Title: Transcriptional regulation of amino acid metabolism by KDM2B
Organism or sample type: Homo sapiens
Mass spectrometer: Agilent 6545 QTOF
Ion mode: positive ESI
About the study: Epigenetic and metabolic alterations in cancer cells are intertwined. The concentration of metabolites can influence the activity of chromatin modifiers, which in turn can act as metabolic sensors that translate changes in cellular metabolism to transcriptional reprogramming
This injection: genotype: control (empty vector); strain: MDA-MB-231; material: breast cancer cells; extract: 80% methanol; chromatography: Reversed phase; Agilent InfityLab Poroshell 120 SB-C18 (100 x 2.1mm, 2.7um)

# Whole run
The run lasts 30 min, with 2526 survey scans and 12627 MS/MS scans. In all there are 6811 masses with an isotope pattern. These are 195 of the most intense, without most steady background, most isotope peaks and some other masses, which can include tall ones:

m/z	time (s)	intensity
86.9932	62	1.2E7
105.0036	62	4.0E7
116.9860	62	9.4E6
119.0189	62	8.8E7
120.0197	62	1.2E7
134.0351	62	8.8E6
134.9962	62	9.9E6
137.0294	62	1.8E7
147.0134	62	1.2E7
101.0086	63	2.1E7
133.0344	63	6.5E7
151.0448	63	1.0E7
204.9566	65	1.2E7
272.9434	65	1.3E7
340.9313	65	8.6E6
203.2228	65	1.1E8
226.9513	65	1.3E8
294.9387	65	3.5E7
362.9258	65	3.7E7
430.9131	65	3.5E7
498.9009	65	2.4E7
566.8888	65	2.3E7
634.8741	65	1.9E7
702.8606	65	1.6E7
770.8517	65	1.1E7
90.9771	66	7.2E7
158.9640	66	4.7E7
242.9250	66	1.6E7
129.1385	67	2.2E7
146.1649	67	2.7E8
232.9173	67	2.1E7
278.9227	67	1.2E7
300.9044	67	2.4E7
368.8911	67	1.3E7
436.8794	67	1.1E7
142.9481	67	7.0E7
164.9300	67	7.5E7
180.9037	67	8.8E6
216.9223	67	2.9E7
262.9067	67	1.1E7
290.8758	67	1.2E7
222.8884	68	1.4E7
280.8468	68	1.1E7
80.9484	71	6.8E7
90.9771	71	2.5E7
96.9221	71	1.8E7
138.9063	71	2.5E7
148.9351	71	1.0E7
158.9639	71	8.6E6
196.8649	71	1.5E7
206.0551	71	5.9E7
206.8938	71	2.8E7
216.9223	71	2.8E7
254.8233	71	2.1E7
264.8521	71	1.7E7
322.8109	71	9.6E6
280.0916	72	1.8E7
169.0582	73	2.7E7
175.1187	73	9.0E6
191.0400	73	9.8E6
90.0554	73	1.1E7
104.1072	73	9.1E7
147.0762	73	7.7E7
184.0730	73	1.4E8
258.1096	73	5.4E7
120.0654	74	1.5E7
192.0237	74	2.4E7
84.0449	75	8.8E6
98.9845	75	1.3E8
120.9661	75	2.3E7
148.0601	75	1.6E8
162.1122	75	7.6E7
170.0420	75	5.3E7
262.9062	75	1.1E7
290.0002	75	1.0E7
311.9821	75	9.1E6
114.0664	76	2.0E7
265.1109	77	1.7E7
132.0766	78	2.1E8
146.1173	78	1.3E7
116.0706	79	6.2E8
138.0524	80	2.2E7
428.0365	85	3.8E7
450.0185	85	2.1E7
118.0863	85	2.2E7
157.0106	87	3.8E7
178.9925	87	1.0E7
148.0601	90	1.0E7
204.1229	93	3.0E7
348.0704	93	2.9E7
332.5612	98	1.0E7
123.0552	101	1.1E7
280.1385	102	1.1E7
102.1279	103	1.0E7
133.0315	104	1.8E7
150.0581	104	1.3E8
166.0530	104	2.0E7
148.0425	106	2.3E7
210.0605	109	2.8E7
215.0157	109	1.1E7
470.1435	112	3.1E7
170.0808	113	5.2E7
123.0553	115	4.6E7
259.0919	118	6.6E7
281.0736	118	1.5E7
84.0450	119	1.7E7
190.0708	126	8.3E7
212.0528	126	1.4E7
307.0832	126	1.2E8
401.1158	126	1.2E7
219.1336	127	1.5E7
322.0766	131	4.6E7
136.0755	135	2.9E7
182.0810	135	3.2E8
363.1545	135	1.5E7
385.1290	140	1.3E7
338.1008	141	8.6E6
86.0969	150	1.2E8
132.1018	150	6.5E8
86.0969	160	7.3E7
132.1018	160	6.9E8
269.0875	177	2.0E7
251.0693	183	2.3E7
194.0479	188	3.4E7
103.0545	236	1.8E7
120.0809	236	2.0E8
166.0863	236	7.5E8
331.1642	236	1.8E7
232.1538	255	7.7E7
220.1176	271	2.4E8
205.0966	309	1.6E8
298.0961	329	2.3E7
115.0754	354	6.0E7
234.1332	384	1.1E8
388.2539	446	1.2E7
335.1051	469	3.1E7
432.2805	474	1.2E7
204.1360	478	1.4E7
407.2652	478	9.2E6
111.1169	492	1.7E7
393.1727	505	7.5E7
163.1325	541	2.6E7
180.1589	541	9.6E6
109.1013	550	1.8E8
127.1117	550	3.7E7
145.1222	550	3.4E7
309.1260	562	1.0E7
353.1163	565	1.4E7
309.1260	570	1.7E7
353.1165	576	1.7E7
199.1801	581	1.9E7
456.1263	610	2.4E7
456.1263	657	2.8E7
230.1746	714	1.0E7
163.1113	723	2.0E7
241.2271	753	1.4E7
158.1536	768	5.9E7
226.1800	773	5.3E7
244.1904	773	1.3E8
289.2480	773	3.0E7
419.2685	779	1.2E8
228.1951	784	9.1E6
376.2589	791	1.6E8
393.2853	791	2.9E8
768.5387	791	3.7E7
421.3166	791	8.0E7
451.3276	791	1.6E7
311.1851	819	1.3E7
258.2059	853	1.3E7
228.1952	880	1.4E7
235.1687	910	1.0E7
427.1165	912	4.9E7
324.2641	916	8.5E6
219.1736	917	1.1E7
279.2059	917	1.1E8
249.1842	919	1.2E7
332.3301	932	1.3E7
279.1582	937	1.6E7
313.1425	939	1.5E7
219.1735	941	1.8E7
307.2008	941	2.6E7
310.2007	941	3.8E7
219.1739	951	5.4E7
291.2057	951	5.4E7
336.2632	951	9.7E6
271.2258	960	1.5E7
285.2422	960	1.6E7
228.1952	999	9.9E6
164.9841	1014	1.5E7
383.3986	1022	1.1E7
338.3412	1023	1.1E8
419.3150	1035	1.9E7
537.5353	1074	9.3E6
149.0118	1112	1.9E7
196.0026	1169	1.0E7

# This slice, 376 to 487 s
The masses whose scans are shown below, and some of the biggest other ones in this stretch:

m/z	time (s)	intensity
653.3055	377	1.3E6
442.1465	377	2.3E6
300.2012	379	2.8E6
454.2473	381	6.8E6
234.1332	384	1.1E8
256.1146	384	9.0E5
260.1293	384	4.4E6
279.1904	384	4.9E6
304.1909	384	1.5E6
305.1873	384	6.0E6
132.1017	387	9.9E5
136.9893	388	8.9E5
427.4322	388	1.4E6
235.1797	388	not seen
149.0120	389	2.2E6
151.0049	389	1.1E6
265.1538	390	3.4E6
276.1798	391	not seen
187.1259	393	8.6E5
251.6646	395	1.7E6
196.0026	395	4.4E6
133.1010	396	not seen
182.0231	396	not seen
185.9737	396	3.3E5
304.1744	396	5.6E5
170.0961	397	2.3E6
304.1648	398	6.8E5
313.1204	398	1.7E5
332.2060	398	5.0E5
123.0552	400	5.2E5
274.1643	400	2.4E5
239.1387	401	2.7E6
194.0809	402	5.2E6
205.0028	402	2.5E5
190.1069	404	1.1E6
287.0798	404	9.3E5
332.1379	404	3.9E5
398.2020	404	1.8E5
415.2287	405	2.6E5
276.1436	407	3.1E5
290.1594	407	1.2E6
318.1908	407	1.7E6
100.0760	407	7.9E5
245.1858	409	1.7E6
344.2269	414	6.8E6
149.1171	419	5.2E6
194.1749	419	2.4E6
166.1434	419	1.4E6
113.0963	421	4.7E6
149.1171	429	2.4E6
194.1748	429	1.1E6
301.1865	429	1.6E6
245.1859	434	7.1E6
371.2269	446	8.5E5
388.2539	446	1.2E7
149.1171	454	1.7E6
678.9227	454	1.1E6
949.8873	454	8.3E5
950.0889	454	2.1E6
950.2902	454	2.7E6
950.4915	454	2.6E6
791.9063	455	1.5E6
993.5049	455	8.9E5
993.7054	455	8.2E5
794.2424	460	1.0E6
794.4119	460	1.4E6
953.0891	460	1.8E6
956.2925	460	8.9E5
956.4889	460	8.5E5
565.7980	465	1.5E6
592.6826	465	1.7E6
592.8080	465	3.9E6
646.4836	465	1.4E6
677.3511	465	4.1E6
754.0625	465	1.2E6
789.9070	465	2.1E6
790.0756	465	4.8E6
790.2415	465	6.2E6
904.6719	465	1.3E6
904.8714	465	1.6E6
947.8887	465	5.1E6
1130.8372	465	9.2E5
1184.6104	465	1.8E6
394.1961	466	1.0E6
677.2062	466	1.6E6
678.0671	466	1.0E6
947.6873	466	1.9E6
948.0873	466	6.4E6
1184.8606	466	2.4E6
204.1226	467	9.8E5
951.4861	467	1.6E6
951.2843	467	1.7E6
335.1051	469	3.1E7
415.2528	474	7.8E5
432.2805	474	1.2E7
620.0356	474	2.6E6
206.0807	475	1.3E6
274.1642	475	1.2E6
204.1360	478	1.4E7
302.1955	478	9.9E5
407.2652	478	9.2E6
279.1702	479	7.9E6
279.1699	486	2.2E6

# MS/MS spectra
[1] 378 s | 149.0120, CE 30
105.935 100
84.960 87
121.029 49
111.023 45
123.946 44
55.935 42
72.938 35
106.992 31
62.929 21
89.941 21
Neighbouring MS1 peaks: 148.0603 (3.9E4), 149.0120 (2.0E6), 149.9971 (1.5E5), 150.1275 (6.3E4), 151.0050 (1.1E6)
Reads as inorganic or metal-containing ion.

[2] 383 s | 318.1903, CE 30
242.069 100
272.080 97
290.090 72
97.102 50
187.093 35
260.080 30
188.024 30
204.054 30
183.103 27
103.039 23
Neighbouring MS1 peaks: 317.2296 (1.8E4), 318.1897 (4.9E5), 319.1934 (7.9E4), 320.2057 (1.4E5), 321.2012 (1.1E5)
Best ion formula, uncertain: C15H28NO6+. A better scan would help confirm this. Some main peaks are unassigned, so the spectrum may be mixed.

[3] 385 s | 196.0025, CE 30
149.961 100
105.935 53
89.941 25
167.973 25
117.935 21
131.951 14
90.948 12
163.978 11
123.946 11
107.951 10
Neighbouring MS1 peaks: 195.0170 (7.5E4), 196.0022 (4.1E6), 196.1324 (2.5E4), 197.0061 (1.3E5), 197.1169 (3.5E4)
Reads as inorganic or metal-containing ion.

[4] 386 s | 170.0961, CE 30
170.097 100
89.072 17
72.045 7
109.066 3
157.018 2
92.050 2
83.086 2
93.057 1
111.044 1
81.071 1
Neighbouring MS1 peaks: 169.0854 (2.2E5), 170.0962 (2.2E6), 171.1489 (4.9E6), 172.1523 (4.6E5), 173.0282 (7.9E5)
The ion is C12H12N+.

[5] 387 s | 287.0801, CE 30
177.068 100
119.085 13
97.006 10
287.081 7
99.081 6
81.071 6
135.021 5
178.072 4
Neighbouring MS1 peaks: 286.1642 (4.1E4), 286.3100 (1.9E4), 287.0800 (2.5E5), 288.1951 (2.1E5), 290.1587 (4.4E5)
[M+H]+ of C9H20O6P2, probably CCC1(COP(C)(=O)OC)COP(C)(=O)OC1. Class: Organooxygen compounds.
Structure candidates for C9H20O6P2 [M+H]+, most likely first:
- 76% CCC1(COP(C)(=O)OC)COP(C)(=O)OC1
- 24% not listed
Annotated peaks:
- 81.071 C6H9+
- 97.006 CH6O3P+
- 99.081 C6H11O+
- 119.085 C9H11+
- 135.021 C4H8O3P+
- 177.068 C7H14O3P+ from *CC1(CC)COP(C)(=O)OC1
- 287.081 C9H21O6P2+ (precursor)

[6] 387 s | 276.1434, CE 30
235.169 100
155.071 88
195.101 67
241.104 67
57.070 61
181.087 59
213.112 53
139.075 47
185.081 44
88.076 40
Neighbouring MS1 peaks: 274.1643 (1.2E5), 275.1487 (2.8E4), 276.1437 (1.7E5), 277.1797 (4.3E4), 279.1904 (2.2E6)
Best ion formula, uncertain: C12H22NO6+. A better scan would help confirm this.
Annotated peaks:
- 57.070 C4H9+
- 88.076 C4H10NO+
- 139.075 C8H11O2+
- 155.071 C8H11O3+
- 181.087 C10H13O3+
- 185.081 C9H13O4+ loss of C3H9NO2
- 195.101 C11H15O3+

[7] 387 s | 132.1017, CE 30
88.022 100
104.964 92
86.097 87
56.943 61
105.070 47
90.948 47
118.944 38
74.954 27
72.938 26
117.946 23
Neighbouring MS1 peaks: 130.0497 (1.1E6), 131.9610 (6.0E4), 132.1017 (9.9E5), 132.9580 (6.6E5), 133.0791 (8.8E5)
The ion is C6H14NO2+. Some main peaks are unassigned, so the spectrum may be mixed.

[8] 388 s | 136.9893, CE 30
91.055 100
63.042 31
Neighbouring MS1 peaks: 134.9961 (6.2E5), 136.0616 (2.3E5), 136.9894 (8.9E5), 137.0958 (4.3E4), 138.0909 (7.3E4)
Likely iron adduct ion: FeC2H9O3+. A better scan would help confirm this.

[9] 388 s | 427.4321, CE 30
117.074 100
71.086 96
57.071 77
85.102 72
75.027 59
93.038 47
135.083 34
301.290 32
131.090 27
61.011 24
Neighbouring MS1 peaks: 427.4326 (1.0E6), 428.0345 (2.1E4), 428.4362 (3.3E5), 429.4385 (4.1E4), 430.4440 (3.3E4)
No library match. No formula scored well. Small ions: 85.102 C6H13+, 71.086 C5H11+.

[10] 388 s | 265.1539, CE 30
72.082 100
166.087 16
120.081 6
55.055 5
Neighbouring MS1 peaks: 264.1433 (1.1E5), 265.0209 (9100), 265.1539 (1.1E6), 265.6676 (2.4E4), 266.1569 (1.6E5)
[M+H]+ of C14H20N2O3; probably Valylphenylalanine, CC(C)C(N)C(=O)NC(Cc1ccccc1)C(=O)O or a near isomer. Class: Carboxylic acids and derivatives.
Annotated peaks:
- 55.055 C4H7+
- 72.082 C4H10N+
- 120.081 C8H10N+
- 166.087 C9H12NO2+ loss of C5H9NO

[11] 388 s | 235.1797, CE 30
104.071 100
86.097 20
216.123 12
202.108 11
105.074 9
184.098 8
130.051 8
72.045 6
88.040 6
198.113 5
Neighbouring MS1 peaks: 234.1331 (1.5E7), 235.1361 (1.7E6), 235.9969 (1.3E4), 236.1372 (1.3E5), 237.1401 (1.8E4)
The ion is C14H23N2O+. A better scan would help confirm this. Some main peaks are unassigned, so the spectrum may be mixed.

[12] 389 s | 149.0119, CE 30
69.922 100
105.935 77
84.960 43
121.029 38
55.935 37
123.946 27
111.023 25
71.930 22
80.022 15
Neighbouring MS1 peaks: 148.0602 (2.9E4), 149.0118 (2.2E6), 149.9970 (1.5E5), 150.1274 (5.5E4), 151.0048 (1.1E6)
Reads as inorganic or metal-containing ion.

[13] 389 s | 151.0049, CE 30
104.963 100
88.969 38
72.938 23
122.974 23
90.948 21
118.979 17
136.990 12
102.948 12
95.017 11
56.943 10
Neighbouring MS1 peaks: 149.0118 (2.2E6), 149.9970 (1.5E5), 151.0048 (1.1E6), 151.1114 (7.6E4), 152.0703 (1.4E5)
Reads as inorganic or metal-containing ion.

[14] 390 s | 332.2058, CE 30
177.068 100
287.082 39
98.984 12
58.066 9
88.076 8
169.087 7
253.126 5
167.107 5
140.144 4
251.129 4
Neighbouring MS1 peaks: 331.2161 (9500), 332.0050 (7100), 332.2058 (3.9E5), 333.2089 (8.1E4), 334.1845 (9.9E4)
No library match. No formula scored well. Small ions: 88.076 C4H10NO+, 58.066 C3H8N+.

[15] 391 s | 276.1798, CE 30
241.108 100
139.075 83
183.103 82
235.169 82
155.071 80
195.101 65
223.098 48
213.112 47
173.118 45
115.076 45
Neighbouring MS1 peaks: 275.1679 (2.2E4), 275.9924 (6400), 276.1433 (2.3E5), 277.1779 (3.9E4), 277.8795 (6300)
Best ion formula, uncertain: C13H26NO5+.

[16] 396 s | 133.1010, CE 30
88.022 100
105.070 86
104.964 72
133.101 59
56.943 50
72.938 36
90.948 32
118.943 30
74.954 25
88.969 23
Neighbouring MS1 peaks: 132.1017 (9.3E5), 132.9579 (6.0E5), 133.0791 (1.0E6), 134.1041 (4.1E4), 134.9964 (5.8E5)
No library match. No formula scored well. Mass differences fit C2H4 to 105.070. Small ions: 105.070 C8H9+.

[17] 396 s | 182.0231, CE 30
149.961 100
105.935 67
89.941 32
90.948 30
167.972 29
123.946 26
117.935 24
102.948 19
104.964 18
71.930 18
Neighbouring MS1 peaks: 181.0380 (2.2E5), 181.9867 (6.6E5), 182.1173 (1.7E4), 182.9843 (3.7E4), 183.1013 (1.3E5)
Reads as inorganic or metal-containing ion.

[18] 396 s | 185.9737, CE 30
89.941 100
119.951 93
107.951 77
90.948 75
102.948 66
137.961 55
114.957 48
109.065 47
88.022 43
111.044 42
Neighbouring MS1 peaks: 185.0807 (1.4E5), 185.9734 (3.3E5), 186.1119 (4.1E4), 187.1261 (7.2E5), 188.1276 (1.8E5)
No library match. No formula scored well.

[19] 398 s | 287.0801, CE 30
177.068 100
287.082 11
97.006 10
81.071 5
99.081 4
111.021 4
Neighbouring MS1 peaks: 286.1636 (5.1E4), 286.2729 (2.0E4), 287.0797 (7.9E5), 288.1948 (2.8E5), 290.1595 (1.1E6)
[M+H]+ of C9H20O6P2, probably CCC1(COP(C)(=O)OC)COP(C)(=O)OC1. Class: Organooxygen compounds.
Structure candidates for C9H20O6P2 [M+H]+, most likely first:
- 78% CCC1(COP(C)(=O)OC)COP(C)(=O)OC1
- 22% not listed
Annotated peaks:
- 81.071 C6H9+
- 97.006 CH6O3P+
- 99.081 C6H11O+
- 111.021 C2H8O3P+
- 177.068 C7H14O3P+ from *CC1(CC)COP(C)(=O)OC1
- 287.082 C9H21O6P2+ (precursor)

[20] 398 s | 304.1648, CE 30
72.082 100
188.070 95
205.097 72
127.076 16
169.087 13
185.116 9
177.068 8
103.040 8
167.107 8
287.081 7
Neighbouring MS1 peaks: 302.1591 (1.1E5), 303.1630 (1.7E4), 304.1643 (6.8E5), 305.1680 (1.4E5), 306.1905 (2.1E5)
[M+H]+ of C16H21N3O3; probably Val-trp, CC(C)C(N)C(=O)NC(Cc1c[nH]c2ccccc12)C(=O)O or a near isomer. Class: Carboxylic acids and derivatives.
Annotated peaks:
- 72.082 C4H10N+
- 103.040 C4H7O3+
- 127.076 C7H11O2+
- 167.107 C10H15O2+
- 169.087 C9H13O3+
- 205.097 C11H13N2O2+ loss of C5H9NO

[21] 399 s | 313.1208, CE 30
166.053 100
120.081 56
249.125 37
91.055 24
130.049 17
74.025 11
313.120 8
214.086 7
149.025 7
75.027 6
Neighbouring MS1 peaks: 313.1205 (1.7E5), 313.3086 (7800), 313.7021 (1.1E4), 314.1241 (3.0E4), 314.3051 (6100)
[M+H]+ of C14H20N2O4S; a weak lead is CS(=O)CCC(NC(=O)C(N)Cc1ccccc1)C(=O)O or something close to it. Class: Carboxylic acids and derivatives.
Annotated peaks:
- 74.025 C2H4NO2+
- 75.027 C3H7S+
- 91.055 C7H7+
- 120.081 C8H10N+
- 130.049 C5H8NO3+
- 166.053 C11H6N2+•
- 249.125 C13H17N2O3+ loss of CH4OS
- 313.120 C14H21N2O4S+ (precursor)

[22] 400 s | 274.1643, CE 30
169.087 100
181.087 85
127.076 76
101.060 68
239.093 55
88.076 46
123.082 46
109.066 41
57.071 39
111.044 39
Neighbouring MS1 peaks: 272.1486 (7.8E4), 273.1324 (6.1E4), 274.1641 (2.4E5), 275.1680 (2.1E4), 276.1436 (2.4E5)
Best ion formula, uncertain: C13H24NO5+.
Annotated peaks:
- 57.071 C4H9+
- 88.076 C4H10NO+
- 101.060 C5H9O2+
- 109.066 C7H9O+
- 111.044 C6H7O2+
- 123.082 C8H11O+
- 127.076 C7H11O2+
- 169.087 C9H13O3+
- 181.087 C10H13O3+

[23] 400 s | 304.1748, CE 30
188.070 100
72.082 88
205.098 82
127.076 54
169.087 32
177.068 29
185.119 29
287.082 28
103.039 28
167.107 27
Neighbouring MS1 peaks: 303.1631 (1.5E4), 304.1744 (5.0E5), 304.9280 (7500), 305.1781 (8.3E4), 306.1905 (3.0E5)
Best ion formula, uncertain: C14H26NO6+.

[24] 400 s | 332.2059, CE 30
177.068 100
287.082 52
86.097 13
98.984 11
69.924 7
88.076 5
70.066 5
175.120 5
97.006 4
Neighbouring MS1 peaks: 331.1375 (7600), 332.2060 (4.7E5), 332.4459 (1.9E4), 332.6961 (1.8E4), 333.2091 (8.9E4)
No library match. No formula scored well. Small ions: 88.076 C4H10NO+, 86.097 C5H12N+.

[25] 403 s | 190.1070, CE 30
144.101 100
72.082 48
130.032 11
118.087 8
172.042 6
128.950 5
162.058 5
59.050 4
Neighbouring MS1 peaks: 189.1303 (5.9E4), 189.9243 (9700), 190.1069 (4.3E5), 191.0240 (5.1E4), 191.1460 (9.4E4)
The ion is C8H16NO4+. Class: Carboxylic acids and derivatives. A better scan would help confirm this.
Annotated peaks:
- 59.050 C3H7O+
- 72.082 C4H10N+
- 118.087 C5H12NO2+ loss of C3H4O2
- 144.101 C7H14NO2+ loss of CH2O2

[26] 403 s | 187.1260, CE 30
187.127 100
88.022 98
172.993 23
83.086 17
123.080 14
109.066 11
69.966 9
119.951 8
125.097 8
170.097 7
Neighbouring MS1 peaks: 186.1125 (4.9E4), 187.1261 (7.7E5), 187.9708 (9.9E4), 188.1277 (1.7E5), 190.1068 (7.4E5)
Ion C9H19N2S+, likely [M+H]+ of C9H18N2S; structure open.
Structure candidates for C9H18N2S [M+H]+, most likely first:
- 45% 3-cyclohexyl-1,1-dimethylthiourea, CN(C)C(=S)NC1CCCCC1
- 55% not listed
Annotated peaks:
- 83.086 C6H11+
- 88.022 C3H6NS+ loss of C6H13N
- 187.127 C9H19N2S+ (precursor)

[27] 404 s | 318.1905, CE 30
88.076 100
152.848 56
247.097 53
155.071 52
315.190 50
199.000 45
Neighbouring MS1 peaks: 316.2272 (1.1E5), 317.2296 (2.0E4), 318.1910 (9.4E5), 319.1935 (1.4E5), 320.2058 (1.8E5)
Best ion formula, uncertain: C15H28NO6+. Some main peaks are unassigned, so the spectrum may be mixed.

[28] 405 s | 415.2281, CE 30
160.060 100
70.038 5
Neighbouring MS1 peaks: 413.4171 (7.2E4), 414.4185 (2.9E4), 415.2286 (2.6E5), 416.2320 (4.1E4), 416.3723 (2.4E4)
Best ion formula, uncertain: C16H35N2O10+.
Structure candidates for C16H31NO10 [M+NH4]+, most likely first:
- 16% O=C(O)COCC(=O)NCCOCCOCCOCCOCCOCCO
- 7% CC(NC(=O)OCCOCCOCCOCCOCCOCCO)C(=O)O (in silico)
- 4% O=C(O)C(=O)N(CCO)CCOCCOCCOCCOCCOCCO (in silico)
- 73% not listed
Annotated peaks:
- 160.060 C6H10NO4+

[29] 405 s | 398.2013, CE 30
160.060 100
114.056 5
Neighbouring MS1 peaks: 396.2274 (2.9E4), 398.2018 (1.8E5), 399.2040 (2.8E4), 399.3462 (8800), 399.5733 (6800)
[M+H]+ of C16H31NO10; best candidate, uncertain: O=C(O)COCC(=O)NCCOCCOCCOCCOCCOCCO. Class: Carboxylic acids and derivatives.
Structure candidates for C16H31NO10 [M+H]+, most likely first:
- 63% O=C(O)COCC(=O)NCCOCCOCCOCCOCCOCCO
- 37% not listed
Annotated peaks:
- 114.056 C5H8NO2+
- 160.060 C6H10NO4+

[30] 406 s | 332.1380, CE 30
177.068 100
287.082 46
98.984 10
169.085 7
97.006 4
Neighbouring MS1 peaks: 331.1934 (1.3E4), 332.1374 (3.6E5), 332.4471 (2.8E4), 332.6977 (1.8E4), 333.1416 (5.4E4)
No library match. Ranked ion formulas (unconfirmed): C11H28NO6P2+, score 0.19. Mass differences fit C2H7N to 287.082.

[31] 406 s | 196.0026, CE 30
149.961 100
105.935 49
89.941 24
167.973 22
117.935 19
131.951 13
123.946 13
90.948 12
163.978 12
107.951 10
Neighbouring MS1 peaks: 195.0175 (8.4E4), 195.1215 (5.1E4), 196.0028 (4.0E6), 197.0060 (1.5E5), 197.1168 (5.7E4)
Reads as inorganic or metal-containing ion.

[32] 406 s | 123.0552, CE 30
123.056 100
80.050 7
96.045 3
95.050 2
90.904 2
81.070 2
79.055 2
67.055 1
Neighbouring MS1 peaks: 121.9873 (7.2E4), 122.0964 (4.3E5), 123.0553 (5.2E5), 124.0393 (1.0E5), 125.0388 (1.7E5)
[M+H]+ of C6H6N2O; probably Nicotinamide, NC(=O)c1cccnc1 or a near isomer. Class: Pyridines and derivatives.
Structure candidates for C6H6N2O [M+H]+, most likely first:
- 44% Nicotinamide, NC(=O)c1cccnc1
- 5% Isonicotinamide, NC(=O)c1ccncc1
- 51% not listed
Annotated peaks:
- 67.055 C5H7+ loss of CN2O
- 80.050 C5H6N+ loss of HNCO
- 96.045 C5H6NO+ loss of HCN
- 123.056 C6H7N2O+ (precursor)

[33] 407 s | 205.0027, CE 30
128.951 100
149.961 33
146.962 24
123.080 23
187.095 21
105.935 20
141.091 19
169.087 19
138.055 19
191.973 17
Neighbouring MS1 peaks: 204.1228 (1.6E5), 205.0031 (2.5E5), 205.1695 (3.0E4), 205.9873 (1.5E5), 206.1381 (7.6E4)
Likely iron adduct ion: FeC5H11NO4+.

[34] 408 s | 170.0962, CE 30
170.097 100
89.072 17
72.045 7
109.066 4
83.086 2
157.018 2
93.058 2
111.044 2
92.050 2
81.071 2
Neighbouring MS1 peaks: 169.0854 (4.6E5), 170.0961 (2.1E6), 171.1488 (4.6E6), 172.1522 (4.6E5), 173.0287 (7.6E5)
The ion is C12H12N+.

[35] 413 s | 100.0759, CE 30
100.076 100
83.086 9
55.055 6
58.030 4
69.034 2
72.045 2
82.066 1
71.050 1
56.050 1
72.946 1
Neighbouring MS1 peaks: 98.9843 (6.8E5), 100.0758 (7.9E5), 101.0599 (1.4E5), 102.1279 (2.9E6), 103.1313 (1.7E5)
Best ion formula, uncertain: C5H10NO+.
Annotated peaks:
- 55.055 C4H7+ loss of CH3NO
- 56.050 C3H6N+ loss of C2H4O
- 58.030 C2H4NO+ loss of C3H6
- 69.034 C4H5O+ loss of CH5N
- 71.050 C4H7O+ loss of CH3N
- 72.045 C3H6NO+ loss of C2H4
- 82.066 C5H8N+ loss of H2O
- 100.076 C5H10NO+ (precursor)

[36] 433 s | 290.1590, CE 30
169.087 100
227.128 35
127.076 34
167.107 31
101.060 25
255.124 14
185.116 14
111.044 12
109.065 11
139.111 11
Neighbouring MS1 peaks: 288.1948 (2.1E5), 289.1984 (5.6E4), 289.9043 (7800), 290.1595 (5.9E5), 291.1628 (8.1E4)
Ion C13H24NO6+, likely [M+NH4]+ of C13H20O6; structure open.
Structure candidates for C13H20O6 [M+NH4]+, most likely first:
- 5% 6,8-dioxotridecanedioic acid, O=C(O)CCCCC(=O)CC(=O)CCCCC(=O)O
- 3% CCC1CC(=O)OC(C)CC(=O)OC(C)CC(=O)O1
- 3% CC(C)(CC(=O)CC(=O)CC(C)(C)C(=O)O)C(=O)O (in silico)
- 89% not listed
Annotated peaks:
- 101.060 C5H9O2+
- 109.065 C7H9O+
- 111.044 C6H7O2+
- 127.076 C7H11O2+
- 139.111 C9H15O+
- 167.107 C10H15O2+
- 169.087 C9H13O3+
- 255.124 C13H19O5+ loss of H2O + NH3

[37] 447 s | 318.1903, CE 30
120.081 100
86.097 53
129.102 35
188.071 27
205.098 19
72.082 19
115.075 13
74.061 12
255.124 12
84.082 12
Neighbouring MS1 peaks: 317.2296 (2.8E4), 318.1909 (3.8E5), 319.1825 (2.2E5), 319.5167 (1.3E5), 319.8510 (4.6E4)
Best ion formula, uncertain: C15H28NO6+.
Annotated peaks:
- 72.082 C4H10N+
- 74.061 C3H8NO+
- 84.082 C5H10N+
- 86.097 C5H12N+
- 115.075 C6H11O2+
- 120.081 C8H10N+
- 255.124 C13H19O5+

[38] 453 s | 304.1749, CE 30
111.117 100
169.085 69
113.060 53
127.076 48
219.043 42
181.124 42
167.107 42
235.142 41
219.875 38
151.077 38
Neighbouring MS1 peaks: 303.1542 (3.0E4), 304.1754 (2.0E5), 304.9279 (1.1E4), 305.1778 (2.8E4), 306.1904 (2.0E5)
Best ion formula, uncertain: C14H26NO6+.
Structure candidates for C14H22O6 [M+NH4]+, most likely first:
- 20% C=C(C)C(=O)OCCOCCOCCOC(=O)C(=C)C
- 80% not listed
Annotated peaks:
- 111.117 C8H15+
- 113.060 C6H9O2+
- 127.076 C7H11O2+
- 151.077 C9H11O2+
- 167.107 C10H15O2+
- 181.124 C11H17O2+

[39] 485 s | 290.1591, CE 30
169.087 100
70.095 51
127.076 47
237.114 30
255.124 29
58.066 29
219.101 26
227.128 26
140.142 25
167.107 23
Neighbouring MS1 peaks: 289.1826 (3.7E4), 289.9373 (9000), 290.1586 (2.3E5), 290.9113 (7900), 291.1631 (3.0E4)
Best ion formula, uncertain: C13H24NO6+.
Annotated peaks:
- 58.066 C3H8N+
- 127.076 C7H11O2+
- 167.107 C10H15O2+
- 169.087 C9H13O3+
- 227.128 C12H19O4+ loss of CH5NO2
- 237.114 C13H17O4+ loss of 2 H2O + NH3
- 255.124 C13H19O5+ loss of H2O + NH3

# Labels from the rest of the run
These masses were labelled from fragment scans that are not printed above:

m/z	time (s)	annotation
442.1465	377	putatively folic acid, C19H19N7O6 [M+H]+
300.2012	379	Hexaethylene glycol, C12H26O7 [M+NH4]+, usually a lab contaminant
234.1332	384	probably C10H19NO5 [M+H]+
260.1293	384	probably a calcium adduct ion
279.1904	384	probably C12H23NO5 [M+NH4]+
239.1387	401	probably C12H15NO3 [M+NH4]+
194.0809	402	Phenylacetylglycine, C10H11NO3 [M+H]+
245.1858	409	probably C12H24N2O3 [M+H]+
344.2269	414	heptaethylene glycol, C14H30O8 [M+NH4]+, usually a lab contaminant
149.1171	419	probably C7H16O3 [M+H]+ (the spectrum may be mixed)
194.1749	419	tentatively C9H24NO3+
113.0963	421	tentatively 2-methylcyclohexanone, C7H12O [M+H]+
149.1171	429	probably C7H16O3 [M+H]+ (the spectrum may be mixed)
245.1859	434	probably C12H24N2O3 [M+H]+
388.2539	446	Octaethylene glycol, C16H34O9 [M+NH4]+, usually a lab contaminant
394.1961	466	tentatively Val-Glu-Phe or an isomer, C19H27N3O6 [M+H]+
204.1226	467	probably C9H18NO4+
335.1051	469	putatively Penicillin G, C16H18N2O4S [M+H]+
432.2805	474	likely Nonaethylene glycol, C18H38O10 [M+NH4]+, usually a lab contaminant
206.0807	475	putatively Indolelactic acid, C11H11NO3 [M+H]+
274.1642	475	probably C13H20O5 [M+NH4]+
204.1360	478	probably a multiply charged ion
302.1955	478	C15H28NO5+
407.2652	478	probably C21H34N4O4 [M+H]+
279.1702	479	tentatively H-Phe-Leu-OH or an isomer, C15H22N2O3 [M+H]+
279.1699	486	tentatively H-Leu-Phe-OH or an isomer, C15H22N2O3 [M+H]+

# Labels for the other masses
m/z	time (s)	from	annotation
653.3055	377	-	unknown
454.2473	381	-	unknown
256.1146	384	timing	probably [M+Na]+ of the molecule that gives 234.1332 (C10H19NO5)
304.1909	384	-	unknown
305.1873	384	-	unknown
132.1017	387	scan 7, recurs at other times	probably C6H14NO2+ (the spectrum may be mixed) (perhaps background, or a peak's tail)
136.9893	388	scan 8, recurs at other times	probably an iron adduct ion (perhaps background, or a peak's tail)
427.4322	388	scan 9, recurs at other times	unknown (perhaps background, or a peak's tail)
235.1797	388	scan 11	probably C14H23N2O+ (the spectrum may be mixed) (not in the survey scan, so doubtful)
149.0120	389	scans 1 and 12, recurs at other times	probably an inorganic or metal-containing ion (perhaps background, or a peak's tail)
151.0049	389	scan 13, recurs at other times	probably an inorganic or metal-containing ion (perhaps background, or a peak's tail)
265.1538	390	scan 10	likely Valylphenylalanine or an isomer, C14H20N2O3 [M+H]+
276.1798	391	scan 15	tentatively C13H26NO5+ (not in the survey scan, so doubtful)
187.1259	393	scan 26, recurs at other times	probably C9H18N2S [M+H]+ (perhaps background, or a peak's tail)
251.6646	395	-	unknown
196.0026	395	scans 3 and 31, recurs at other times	probably an inorganic or metal-containing ion (perhaps background, or a peak's tail)
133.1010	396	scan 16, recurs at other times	unknown (perhaps background, or a peak's tail)
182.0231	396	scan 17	probably an inorganic or metal-containing ion (not in the survey scan, so doubtful)
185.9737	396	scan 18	unknown
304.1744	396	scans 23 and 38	tentatively C14H26NO6+
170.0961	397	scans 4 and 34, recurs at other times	probably C12H12N+ (perhaps background, or a peak's tail)
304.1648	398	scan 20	likely Val-trp or an isomer, C16H21N3O3 [M+H]+
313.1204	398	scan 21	tentatively CS(=O)CCC(NC(=O)C(N)Cc1ccccc1)C(=O)O or an isomer, C14H20N2O4S [M+H]+
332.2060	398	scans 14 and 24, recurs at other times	unknown (perhaps background, or a peak's tail)
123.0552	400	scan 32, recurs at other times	likely Nicotinamide or an isomer, C6H6N2O [M+H]+ (perhaps background, or a peak's tail)
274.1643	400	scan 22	tentatively C13H24NO5+
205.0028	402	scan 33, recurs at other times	probably an iron adduct ion (perhaps background, or a peak's tail)
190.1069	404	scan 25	probably C8H16NO4+
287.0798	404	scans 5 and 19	likely CCC1(COP(C)(=O)OC)COP(C)(=O)OC1, C9H20O6P2 [M+H]+, usually a lab contaminant
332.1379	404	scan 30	unknown
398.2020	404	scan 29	tentatively O=C(O)COCC(=O)NCCOCCOCCOCCOCCOCCO, C16H31NO10 [M+H]+, usually a lab contaminant
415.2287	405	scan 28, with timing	probably [M+NH4]+ of the molecule that gives 398.2020 (tentatively O=C(O)COCC(=O)NCCOCCOCCOCCOCCOCCO), usually a lab contaminant
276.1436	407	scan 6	tentatively C12H22NO6+
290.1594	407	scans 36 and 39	probably C13H20O6 [M+NH4]+
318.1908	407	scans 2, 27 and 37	tentatively C15H28NO6+ (the spectrum may be mixed)
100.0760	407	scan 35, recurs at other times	tentatively C5H10NO+ (perhaps background, or a peak's tail)
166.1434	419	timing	probably [M+NH4]+ of the molecule that gives 149.1171 (C7H16O3)
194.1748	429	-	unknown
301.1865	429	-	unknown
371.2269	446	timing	probably [M+H]+ of the molecule that gives 388.2539 (Octaethylene glycol), usually a lab contaminant
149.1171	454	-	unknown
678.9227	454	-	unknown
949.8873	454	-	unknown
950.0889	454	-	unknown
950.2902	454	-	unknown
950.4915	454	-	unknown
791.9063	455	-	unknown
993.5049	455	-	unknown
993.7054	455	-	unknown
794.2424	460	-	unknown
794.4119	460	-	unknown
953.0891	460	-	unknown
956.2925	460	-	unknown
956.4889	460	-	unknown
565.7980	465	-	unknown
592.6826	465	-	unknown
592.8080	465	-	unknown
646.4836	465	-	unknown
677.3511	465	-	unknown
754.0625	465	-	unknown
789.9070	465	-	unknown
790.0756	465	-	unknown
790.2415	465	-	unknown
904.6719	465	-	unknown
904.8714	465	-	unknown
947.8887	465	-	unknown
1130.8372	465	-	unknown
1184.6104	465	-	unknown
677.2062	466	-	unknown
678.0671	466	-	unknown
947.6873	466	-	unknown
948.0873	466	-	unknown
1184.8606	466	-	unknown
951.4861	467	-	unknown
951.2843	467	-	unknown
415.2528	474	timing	probably [M+H]+ of the molecule that gives 432.2805 (likely Nonaethylene glycol), usually a lab contaminant
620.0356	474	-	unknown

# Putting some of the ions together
- At 384 s, 2 masses probably come from one molecule, C10H19NO5: 234.1332 [M+H]+ and 256.1146 [M+Na]+.
- At 404 s, 2 masses probably come from one molecule, tentatively O=C(O)COCC(=O)NCCOCCOCCOCCOCCOCCO (C16H31NO10), usually a lab contaminant: 398.2020 [M+H]+ and 415.2287 [M+NH4]+.
- At 419 s, 2 masses probably come from one molecule, C7H16O3: 149.1171 [M+H]+ and 166.1434 [M+NH4]+.
- At 446 s, 2 masses probably come from one molecule, Octaethylene glycol (C16H34O9), usually a lab contaminant: 388.2539 [M+NH4]+ and 371.2269 [M+H]+.
- At 474 s, 2 masses probably come from one molecule, likely Nonaethylene glycol (C18H38O10), usually a lab contaminant: 432.2805 [M+NH4]+ and 415.2528 [M+H]+.